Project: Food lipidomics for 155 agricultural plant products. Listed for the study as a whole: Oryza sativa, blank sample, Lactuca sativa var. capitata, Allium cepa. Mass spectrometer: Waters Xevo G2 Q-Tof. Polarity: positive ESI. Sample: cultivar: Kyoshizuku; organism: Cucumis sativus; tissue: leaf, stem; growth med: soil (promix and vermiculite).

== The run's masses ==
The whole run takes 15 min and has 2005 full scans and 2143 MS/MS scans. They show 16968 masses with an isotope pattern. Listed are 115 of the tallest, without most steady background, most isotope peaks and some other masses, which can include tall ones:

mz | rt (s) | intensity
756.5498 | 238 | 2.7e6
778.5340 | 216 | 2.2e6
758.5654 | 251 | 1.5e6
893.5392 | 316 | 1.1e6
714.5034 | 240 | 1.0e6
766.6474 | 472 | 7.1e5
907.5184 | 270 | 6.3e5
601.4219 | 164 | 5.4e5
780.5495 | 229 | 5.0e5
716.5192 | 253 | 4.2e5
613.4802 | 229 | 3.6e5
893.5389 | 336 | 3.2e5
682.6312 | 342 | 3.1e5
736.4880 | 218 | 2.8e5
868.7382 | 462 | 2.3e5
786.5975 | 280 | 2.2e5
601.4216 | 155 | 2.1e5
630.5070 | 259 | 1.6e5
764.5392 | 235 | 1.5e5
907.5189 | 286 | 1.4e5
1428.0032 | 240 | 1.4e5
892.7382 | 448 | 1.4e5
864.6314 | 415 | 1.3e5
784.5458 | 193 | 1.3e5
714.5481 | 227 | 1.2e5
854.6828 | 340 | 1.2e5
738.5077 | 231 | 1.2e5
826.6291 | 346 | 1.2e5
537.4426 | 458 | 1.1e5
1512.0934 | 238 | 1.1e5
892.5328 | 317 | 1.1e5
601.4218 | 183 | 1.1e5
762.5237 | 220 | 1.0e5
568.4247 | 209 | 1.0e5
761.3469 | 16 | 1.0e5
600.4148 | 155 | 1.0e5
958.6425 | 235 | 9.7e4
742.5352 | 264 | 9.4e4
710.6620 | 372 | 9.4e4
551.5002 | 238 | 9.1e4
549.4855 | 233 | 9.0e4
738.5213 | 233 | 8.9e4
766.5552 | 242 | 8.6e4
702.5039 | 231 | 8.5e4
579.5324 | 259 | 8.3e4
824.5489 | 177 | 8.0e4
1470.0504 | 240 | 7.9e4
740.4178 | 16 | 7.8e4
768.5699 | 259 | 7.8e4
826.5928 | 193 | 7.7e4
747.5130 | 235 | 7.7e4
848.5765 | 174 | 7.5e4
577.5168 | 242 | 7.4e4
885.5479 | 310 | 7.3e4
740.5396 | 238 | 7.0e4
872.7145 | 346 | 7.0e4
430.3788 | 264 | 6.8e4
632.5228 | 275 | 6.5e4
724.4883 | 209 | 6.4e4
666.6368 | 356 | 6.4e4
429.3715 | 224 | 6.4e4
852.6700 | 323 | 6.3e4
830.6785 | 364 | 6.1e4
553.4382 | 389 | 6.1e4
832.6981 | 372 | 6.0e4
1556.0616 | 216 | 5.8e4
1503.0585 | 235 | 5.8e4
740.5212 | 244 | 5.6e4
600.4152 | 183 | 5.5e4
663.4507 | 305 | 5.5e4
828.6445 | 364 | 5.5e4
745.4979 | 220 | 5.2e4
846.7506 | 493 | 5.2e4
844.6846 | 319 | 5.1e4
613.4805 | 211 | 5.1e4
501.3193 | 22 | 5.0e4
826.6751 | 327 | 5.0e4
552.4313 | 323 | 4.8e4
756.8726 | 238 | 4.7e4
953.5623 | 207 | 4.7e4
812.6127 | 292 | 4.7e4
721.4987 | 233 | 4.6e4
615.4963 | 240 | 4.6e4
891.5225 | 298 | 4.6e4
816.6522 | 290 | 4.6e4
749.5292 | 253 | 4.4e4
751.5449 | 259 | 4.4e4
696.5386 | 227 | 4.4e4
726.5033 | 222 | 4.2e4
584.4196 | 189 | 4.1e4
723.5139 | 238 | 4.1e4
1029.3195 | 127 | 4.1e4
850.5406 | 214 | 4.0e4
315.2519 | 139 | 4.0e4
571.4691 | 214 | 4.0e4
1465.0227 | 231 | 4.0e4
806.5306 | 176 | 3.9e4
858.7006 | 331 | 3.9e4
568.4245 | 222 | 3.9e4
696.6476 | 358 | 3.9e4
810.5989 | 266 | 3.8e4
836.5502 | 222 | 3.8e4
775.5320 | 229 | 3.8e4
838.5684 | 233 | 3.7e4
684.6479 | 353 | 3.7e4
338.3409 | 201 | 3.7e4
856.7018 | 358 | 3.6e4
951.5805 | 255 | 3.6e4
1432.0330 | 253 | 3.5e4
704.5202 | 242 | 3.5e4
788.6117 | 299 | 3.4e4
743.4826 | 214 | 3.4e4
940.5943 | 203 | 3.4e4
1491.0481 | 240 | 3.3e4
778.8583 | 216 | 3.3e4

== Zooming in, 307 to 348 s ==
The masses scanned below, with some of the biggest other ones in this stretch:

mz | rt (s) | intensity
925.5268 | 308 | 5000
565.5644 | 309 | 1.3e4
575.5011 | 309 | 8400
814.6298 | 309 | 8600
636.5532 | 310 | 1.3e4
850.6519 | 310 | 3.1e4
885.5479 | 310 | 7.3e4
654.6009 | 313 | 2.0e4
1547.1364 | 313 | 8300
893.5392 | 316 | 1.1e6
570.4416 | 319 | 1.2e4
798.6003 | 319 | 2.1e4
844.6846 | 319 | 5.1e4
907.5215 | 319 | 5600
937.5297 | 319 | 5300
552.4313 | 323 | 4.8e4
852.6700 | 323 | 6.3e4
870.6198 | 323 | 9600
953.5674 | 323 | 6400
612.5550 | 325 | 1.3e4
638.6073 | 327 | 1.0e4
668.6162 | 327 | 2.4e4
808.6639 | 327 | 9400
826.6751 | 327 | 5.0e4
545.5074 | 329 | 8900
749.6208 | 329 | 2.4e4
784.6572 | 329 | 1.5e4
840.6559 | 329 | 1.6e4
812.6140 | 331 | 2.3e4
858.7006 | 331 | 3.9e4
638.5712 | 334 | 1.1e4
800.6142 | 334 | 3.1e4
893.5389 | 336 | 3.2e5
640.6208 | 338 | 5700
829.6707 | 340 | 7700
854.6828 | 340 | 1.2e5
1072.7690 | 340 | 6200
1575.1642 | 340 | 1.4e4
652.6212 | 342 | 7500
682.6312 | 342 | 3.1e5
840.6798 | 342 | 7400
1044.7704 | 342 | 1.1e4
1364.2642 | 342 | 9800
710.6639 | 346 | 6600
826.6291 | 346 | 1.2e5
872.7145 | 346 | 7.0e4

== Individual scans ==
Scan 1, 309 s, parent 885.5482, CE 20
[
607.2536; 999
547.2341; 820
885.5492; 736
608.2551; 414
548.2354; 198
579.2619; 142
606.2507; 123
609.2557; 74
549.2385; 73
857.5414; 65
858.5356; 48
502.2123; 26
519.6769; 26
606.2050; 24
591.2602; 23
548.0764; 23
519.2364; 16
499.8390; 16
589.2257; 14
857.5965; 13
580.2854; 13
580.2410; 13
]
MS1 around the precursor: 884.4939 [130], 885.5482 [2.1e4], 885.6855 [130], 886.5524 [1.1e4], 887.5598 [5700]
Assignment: Ion C55H73N4O6+, likely [M+H]+ of C55H72N4O6; structure open. Class: Tetrapyrroles and derivatives.
Peak assignments: m/z 885.5492 precursor; m/z 858.5356 C54H72N3O6+ (loss of HCN); m/z 607.2536 C35H35N4O6+; m/z 579.2619 C34H35N4O5+; m/z 547.2341 C33H31N4O4+

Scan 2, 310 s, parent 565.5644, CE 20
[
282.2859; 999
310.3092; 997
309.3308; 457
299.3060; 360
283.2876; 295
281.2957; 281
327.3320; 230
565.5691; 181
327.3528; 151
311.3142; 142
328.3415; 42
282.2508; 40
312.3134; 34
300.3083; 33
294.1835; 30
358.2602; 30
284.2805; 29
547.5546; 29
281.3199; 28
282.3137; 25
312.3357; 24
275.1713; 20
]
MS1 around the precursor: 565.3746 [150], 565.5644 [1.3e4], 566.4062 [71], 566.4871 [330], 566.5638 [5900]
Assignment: Ion formula C36H73N2O2+; adduct and structure open. A better scan would help confirm this.

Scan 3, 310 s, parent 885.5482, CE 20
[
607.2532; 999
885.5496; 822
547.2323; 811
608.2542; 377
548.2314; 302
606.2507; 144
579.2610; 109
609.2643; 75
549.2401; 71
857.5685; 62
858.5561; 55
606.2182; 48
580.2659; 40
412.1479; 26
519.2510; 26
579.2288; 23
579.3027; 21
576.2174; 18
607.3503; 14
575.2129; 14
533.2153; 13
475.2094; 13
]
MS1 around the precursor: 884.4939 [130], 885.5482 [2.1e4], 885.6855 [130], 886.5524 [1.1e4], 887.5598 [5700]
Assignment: Ion C55H73N4O6+, likely [M+H]+ of C55H72N4O6; structure open. Class: Tetrapyrroles and derivatives.
Peak assignments: m/z 885.5496 precursor; m/z 609.2643 C35H37N4O6+; m/z 607.2532 C35H35N4O6+; m/z 579.2610 C34H35N4O5+; m/z 549.2401 C34H33N2O5+; m/z 547.2323 C33H31N4O4+

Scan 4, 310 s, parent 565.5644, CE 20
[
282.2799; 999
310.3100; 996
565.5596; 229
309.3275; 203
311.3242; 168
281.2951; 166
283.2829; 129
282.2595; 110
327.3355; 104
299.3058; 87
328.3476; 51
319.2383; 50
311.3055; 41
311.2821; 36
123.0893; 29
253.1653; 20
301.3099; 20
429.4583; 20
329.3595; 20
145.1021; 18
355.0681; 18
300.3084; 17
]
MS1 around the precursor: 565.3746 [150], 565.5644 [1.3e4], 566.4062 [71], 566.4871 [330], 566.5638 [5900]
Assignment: Likely N-[2-(hexadecanoylamino)ethyl]octadecanamide, CCCCCCCCCCCCCCCCCC(=O)NCCNC(=O)CCCCCCCCCCCCCCC or a close isomer (C36H72N2O2, [M+H]+).
Peak assignments: m/z 327.3355 C20H43N2O+; m/z 311.3055 C19H39N2O+; m/z 310.3100 C20H40NO+; m/z 309.3275 C20H41N2+; m/z 299.3058 C18H39N2O+; m/z 282.2799 C18H36NO+; m/z 281.2951 C18H37N2+

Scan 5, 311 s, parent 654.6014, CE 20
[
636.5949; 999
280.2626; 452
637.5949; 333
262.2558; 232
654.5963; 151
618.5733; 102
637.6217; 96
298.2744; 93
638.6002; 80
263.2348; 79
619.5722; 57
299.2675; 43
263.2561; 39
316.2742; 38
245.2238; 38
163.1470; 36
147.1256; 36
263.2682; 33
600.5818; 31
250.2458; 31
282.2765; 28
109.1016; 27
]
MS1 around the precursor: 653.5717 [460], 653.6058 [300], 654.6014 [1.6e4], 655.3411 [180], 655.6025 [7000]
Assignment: Ion C40H80NO5+, likely [M+H]+ of C40H79NO5; structure open. Class: Sphingolipids.
Peak assignments: m/z 654.5963 precursor; m/z 636.5949 C40H78NO4+ (loss of H2O); m/z 619.5722 C40H75O4+ (loss of H2O + NH3); m/z 298.2744 C18H36NO2+; m/z 280.2626 C18H34NO+; m/z 263.2348 C18H31O+; m/z 262.2558 C18H32N+

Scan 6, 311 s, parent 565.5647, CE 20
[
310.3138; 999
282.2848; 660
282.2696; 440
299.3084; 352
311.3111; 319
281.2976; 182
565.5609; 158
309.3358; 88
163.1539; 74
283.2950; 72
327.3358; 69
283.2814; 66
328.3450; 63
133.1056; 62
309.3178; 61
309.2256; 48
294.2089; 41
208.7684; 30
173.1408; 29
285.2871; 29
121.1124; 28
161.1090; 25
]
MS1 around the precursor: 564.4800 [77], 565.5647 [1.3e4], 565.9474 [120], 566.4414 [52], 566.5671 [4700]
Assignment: Likely N-[2-(hexadecanoylamino)ethyl]octadecanamide, CCCCCCCCCCCCCCCCCC(=O)NCCNC(=O)CCCCCCCCCCCCCCC or a close isomer (C36H72N2O2, [M+H]+). Class: Fatty Acyls.
Peak assignments: m/z 565.5609 precursor; m/z 327.3358 C20H43N2O+; m/z 310.3138 C20H40NO+; m/z 309.3178 C21H41O+; m/z 299.3084 C18H39N2O+; m/z 281.2976 C18H37N2+

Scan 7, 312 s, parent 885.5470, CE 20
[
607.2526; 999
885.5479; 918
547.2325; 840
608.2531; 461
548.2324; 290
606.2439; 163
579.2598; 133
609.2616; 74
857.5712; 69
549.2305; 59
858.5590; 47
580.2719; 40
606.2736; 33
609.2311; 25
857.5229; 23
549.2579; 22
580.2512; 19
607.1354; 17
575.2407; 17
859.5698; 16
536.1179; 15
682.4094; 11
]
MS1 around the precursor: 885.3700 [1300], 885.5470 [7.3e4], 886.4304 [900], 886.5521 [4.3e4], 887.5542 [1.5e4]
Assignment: Ion C55H73N4O6+, likely [M+H]+ of C55H72N4O6; structure open. Class: Tetrapyrroles and derivatives.
Peak assignments: m/z 885.5479 precursor; m/z 607.2526 C35H35N4O6+; m/z 579.2598 C34H35N4O5+; m/z 549.2305 C35H33O6+; m/z 547.2325 C33H31N4O4+

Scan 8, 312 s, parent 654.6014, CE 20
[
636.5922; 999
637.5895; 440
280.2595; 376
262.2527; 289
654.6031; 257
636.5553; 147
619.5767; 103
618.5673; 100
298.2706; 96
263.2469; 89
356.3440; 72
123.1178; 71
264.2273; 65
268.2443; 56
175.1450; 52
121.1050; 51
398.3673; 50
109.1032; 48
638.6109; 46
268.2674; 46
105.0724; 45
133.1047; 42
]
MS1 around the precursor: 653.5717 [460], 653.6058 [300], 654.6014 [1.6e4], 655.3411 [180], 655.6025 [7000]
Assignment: Ion formula C40H80NO5+; adduct and structure open. A better scan would help confirm this.
Peak assignments: m/z 654.6031 precursor; m/z 636.5922 C40H78NO4+ (loss of H2O); m/z 398.3673 C24H48NO3+; m/z 262.2527 C18H32N+; m/z 123.1178 C9H15+

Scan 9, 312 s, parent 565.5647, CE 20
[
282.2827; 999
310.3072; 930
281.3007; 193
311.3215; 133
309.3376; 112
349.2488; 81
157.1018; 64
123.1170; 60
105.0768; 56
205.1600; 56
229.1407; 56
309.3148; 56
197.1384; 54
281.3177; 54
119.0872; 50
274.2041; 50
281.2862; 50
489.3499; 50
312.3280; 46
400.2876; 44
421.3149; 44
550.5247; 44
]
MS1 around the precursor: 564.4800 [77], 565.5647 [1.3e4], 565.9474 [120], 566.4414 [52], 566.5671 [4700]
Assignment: Ion formula C36H73N2O2+; adduct and structure open.

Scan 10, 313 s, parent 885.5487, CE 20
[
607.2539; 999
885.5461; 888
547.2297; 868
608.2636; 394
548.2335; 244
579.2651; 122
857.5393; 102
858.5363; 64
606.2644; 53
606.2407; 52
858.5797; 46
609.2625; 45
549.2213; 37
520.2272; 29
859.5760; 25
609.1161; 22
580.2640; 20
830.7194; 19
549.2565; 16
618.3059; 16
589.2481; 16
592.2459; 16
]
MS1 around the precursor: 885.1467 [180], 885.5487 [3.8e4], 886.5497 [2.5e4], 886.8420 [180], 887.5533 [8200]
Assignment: Ion C55H73N4O6+, likely [M+H]+ of C55H72N4O6; structure open. Class: Tetrapyrroles and derivatives.
Peak assignments: m/z 885.5461 precursor; m/z 858.5363 C54H72N3O6+ (loss of HCN); m/z 607.2539 C35H35N4O6+; m/z 606.2644 C36H36N3O6+; m/z 579.2651 C34H35N4O5+; m/z 547.2297 C33H31N4O4+

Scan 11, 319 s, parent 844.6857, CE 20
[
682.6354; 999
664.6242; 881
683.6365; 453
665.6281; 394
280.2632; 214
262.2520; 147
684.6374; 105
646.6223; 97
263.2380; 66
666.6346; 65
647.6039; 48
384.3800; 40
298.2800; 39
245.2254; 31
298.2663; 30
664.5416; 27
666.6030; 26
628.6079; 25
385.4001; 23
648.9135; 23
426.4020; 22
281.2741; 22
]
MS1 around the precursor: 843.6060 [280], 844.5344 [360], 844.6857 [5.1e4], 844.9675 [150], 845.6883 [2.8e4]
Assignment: Ion C48H94NO10+, likely [M+H]+ of C48H93NO10; structure open. Class: Sphingolipids.
Peak assignments: m/z 682.6354 C42H84NO5+ (loss of C6H10O5); m/z 666.6346 C42H84NO4+ (loss of C6H10O6); m/z 664.6242 C42H82NO4+ (loss of C6H12O6); m/z 647.6039 C42H79O4+ (loss of C6H15NO6); m/z 646.6223 C46H80N+; m/z 384.3800 C24H50NO2+; m/z 280.2632 C18H34NO+; m/z 263.2380 C18H31O+; m/z 262.2520 C18H32N+

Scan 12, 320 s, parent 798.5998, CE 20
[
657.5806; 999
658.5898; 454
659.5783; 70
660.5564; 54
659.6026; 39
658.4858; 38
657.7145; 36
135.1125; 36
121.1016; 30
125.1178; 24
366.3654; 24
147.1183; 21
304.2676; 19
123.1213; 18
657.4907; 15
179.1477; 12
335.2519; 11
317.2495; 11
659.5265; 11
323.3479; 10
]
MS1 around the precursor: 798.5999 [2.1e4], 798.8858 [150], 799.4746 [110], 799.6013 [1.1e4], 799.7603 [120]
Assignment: PE 40:3, C45H84NO8P, [M+H]+; phosphatidylethanolamine by its class-specific fragments. Sum composition; the individual chains are not resolved.
Peak assignments: m/z 660.5564 C41H74NO5+ (loss of C4H11O3P); m/z 658.5898 C39H81NO4P+ (loss of C6H4O4); m/z 657.5806 C43H77O4+ (loss of C2H8NO4P)

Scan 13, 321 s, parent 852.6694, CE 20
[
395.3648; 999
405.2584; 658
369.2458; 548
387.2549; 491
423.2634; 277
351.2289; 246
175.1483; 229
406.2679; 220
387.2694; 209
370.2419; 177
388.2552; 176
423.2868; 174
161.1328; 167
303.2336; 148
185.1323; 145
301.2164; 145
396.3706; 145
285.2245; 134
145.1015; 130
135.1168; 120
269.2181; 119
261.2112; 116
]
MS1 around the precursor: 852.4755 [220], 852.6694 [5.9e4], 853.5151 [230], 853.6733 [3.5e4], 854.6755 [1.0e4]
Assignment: Tentative composition C53H90NO7+. A better scan would help confirm this.
Peak assignments: m/z 423.2868 C28H39O3+; m/z 405.2584 C31H33+; m/z 395.3648 C29H47+; m/z 387.2694 C28H35O+; m/z 387.2549 C24H35O4+; m/z 370.2419 C23H32NO3+; m/z 351.2289 C24H31O2+; m/z 303.2336 C20H31O2+; m/z 301.2164 C20H29O2+; m/z 285.2245 C20H29O+; m/z 185.1323 C14H17+; m/z 175.1483 C13H19+; m/z 161.1328 C12H17+; m/z 145.1015 C11H13+; m/z 135.1168 C10H15+

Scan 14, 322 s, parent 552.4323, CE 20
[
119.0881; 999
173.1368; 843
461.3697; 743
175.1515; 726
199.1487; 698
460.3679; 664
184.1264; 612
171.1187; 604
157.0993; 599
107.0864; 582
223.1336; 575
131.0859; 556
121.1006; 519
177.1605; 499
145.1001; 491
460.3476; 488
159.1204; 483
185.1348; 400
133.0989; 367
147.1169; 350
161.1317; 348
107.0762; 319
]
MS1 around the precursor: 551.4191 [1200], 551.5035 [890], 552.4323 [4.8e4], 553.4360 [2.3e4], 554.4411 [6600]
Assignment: Neutral losses: C3H9NO2 to 461.3697. Small ions: 131.0859 C10H11+, 107.0864 C8H11+. No formula scored well. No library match.

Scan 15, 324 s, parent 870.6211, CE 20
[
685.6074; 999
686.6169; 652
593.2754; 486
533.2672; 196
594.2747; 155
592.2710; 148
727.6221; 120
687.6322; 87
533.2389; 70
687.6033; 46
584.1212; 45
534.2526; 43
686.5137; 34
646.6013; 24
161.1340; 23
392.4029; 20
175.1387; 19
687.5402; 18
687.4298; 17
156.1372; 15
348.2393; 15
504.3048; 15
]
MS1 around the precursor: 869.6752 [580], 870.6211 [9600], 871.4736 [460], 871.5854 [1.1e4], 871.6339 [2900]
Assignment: Level 3: PS 42:3 | C48H88NO10P | [M+H]+.
Peak assignments: m/z 687.6322 C45H83O4+ (loss of C3H6NO6P); m/z 687.6033 C41H84O5P+ (loss of C7H5NO5); m/z 686.6169 C41H85NO4P+ (loss of C7H4O6)

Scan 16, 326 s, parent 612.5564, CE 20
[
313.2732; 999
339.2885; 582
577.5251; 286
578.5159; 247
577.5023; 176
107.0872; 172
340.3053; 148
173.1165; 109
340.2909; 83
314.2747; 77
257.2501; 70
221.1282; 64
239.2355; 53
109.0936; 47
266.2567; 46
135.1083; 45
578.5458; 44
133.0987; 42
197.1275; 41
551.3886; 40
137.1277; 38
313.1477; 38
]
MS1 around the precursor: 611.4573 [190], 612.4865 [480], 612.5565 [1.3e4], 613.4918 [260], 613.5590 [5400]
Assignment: Ion formula C37H74NO5+; adduct and structure open.
Peak assignments: m/z 578.5159 C36H68NO4+; m/z 577.5251 C37H69O4+ (loss of H2O + NH3); m/z 339.2885 C21H39O3+; m/z 313.2732 C19H37O3+; m/z 257.2501 C16H33O2+; m/z 239.2355 C16H31O+; m/z 173.1165 C9H17O3+; m/z 107.0872 C8H11+

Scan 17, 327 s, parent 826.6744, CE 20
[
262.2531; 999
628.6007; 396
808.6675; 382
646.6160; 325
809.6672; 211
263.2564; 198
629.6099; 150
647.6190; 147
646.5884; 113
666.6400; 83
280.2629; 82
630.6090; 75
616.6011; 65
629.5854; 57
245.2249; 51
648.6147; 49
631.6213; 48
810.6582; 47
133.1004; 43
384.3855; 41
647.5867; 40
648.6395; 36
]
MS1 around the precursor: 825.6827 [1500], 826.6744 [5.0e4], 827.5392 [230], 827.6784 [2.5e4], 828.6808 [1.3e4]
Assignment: A weak lead: HexCer 42:2;O3, C48H91NO9, [M+H]+.
Peak assignments: m/z 808.6675 C48H90NO8+ (loss of H2O); m/z 666.6400 C42H84NO4+ (loss of C6H8O5); m/z 648.6147 C45H78NO+; m/z 647.5867 C38H79O7+ (loss of C10H13NO2); m/z 646.6160 C42H80NO3+ (loss of C6H12O6); m/z 646.5884 C45H76NO+; m/z 631.6213 C46H79+; m/z 629.6099 C39H81O5+ (loss of C9H11NO4); m/z 629.5854 C42H77O3+ (loss of C6H15NO6); m/z 628.6007 C42H78NO2+ (loss of C6H14O7); m/z 616.6011 C41H78NO2+; m/z 384.3855 C24H50NO2+; m/z 280.2629 C18H34NO+; m/z 262.2531 C18H32N+; m/z 245.2249 C18H29+; m/z 133.1004 C10H13+

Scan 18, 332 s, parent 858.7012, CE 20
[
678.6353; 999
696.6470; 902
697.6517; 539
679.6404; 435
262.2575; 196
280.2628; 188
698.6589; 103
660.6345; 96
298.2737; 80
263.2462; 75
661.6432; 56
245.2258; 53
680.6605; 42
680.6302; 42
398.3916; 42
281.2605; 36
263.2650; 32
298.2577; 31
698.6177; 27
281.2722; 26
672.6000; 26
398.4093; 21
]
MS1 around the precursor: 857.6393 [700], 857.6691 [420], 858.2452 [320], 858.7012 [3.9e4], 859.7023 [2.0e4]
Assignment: Ion C49H96NO10+, likely [M+H]+ of C49H95NO10; structure open. Class: Sphingolipids.
Peak assignments: m/z 697.6517 C47H85O3+; m/z 696.6470 C43H86NO5+ (loss of C6H10O5); m/z 680.6605 C43H86NO4+ (loss of C6H10O6); m/z 680.6302 C46H82NO2+; m/z 678.6353 C43H84NO4+ (loss of C6H12O6); m/z 661.6432 C44H85O3+ (loss of C5H11NO7); m/z 660.6345 C43H82NO3+ (loss of C6H14O7); m/z 298.2737 C18H36NO2+; m/z 280.2628 C18H34NO+; m/z 245.2258 C18H29+

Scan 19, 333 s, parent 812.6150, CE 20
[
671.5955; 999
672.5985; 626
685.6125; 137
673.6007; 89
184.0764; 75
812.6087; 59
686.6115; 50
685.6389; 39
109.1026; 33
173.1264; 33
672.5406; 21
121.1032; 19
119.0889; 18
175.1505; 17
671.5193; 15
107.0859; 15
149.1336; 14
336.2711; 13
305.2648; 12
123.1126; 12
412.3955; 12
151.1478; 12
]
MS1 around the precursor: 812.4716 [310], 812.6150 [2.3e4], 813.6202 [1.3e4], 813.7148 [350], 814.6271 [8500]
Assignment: Ion formula C46H87NO8P+; adduct and structure open. Class: Glycerophospholipids.
Peak assignments: m/z 812.6087 precursor; m/z 686.6115 C44H80NO4+ (loss of C2H7O4P); m/z 671.5955 C44H79O4+ (loss of C2H8NO4P); m/z 184.0764 C12H10NO+

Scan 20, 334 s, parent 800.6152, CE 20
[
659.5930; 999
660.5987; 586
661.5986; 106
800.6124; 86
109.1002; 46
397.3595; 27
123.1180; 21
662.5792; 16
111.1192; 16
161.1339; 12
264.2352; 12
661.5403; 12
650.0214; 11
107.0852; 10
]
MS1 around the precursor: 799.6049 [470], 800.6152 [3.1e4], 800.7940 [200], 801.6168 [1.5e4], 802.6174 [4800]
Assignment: [M+H]+ of PE 40:2, C45H86NO8P (rule-based lipid annotation).
Peak assignments: m/z 800.6124 precursor; m/z 109.1002 C8H13+

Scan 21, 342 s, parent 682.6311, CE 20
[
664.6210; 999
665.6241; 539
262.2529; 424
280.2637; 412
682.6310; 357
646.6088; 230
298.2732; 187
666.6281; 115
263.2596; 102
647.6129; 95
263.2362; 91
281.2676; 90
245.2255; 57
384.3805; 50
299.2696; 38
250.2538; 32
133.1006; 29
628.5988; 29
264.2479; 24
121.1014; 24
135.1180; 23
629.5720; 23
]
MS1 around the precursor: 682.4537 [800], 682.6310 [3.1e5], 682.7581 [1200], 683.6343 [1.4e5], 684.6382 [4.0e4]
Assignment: Ion C42H84NO5+, likely [M+H]+ of C42H83NO5; structure open. Class: Sphingolipids.
Peak assignments: m/z 682.6310 precursor; m/z 664.6210 C42H82NO4+ (loss of H2O); m/z 646.6088 C42H80NO3+ (loss of 2 H2O); m/z 384.3805 C24H50NO2+; m/z 298.2732 C18H36NO2+; m/z 280.2637 C18H34NO+; m/z 263.2362 C18H31O+; m/z 262.2529 C18H32N+; m/z 245.2255 C18H29+

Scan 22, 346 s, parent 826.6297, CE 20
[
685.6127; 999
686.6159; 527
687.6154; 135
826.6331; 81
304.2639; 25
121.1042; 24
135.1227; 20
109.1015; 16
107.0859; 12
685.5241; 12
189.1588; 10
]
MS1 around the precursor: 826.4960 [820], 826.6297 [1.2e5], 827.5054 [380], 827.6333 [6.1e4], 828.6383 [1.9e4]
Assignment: Lipid: PE 42:3 (C47H88NO8P, [M+H]+).
Peak assignments: m/z 826.6331 precursor; m/z 685.6127 C45H81O4+ (loss of C2H8NO4P)

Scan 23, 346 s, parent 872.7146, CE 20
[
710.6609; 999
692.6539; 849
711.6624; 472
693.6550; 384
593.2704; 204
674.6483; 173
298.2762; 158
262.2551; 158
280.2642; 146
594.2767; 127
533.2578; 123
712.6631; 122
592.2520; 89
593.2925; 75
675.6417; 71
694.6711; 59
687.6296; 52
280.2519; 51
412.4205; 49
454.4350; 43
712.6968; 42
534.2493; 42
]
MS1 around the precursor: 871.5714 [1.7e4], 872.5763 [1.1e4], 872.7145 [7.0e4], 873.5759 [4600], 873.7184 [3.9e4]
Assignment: Ion C50H98NO10+, likely [M+H]+ of C50H97NO10; structure open. Class: Sphingolipids.
Peak assignments: m/z 712.6968 C48H90NO2+; m/z 710.6609 C44H88NO5+ (loss of C6H10O5); m/z 694.6711 C44H88NO4+ (loss of C6H10O6); m/z 692.6539 C44H86NO4+ (loss of C6H12O6); m/z 675.6417 C48H83O+; m/z 674.6483 C44H84NO3+ (loss of C6H14O7); m/z 298.2762 C18H36NO2+; m/z 280.2642 C18H34NO+; m/z 262.2551 C18H32N+

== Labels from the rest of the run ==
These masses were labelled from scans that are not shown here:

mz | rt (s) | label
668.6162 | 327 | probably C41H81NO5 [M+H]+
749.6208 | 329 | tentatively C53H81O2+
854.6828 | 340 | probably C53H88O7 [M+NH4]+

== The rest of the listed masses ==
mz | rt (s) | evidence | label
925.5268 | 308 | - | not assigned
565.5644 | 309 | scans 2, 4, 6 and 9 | likely N-[2-(hexadecanoylamino)ethyl]octadecanamide or an isomer, C36H72N2O2 [M+H]+, usually a lab contaminant
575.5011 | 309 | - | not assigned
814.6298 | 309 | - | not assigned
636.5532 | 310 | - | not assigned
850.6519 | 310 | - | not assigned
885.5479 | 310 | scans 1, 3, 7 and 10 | probably C55H72N4O6 [M+H]+
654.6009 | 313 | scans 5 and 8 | probably C40H79NO5 [M+H]+
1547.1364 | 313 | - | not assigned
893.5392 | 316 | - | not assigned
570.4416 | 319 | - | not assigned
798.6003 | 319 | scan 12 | PE 40:3, C45H84NO8P [M+H]+
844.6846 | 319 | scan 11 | probably C48H93NO10 [M+H]+
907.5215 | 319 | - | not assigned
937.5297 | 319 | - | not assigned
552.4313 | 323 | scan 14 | not assigned
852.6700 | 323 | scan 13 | tentatively C53H90NO7+
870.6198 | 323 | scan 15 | PS 42:3, C48H88NO10P [M+H]+
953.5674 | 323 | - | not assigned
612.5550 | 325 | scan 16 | C37H74NO5+
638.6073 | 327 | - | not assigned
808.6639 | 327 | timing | probably [M+H-H2O]+ of the molecule that gives 826.6751 (tentatively HexCer 42:2;O3)
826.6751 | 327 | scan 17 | tentatively HexCer 42:2;O3, C48H91NO9 [M+H]+
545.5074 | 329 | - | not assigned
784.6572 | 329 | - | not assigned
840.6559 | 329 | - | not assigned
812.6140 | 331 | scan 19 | C46H87NO8P+
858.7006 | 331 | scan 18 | probably C49H95NO10 [M+H]+
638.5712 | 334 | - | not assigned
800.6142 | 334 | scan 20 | PE 40:2, C45H86NO8P [M+H]+
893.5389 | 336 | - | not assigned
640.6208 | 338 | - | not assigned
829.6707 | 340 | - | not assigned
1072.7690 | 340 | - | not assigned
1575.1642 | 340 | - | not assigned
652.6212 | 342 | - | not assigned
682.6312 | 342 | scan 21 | probably C42H83NO5 [M+H]+
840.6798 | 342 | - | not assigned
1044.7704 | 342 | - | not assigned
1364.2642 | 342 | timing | probably [2M+H]+ of the molecule that gives 682.6312 (C42H83NO5)
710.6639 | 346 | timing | probably an in-source fragment of the molecule that gives 872.7145 (C50H97NO10)
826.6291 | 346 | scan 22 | PE 42:3, C47H88NO8P [M+H]+
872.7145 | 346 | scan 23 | probably C50H97NO10 [M+H]+

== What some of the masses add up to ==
- At 327 s, 2 masses probably come from one molecule, tentatively HexCer 42:2;O3 (C48H91NO9): 826.6751 [M+H]+ and 808.6639 [M+H-H2O]+.
- At 342 s, 2 masses probably come from one molecule, C42H83NO5: 682.6312 [M+H]+ and 1364.2642 [2M+H]+.
- At 346 s, 2 masses probably come from one molecule, C50H97NO10: 872.7145 [M+H]+ and 710.6639 fragment.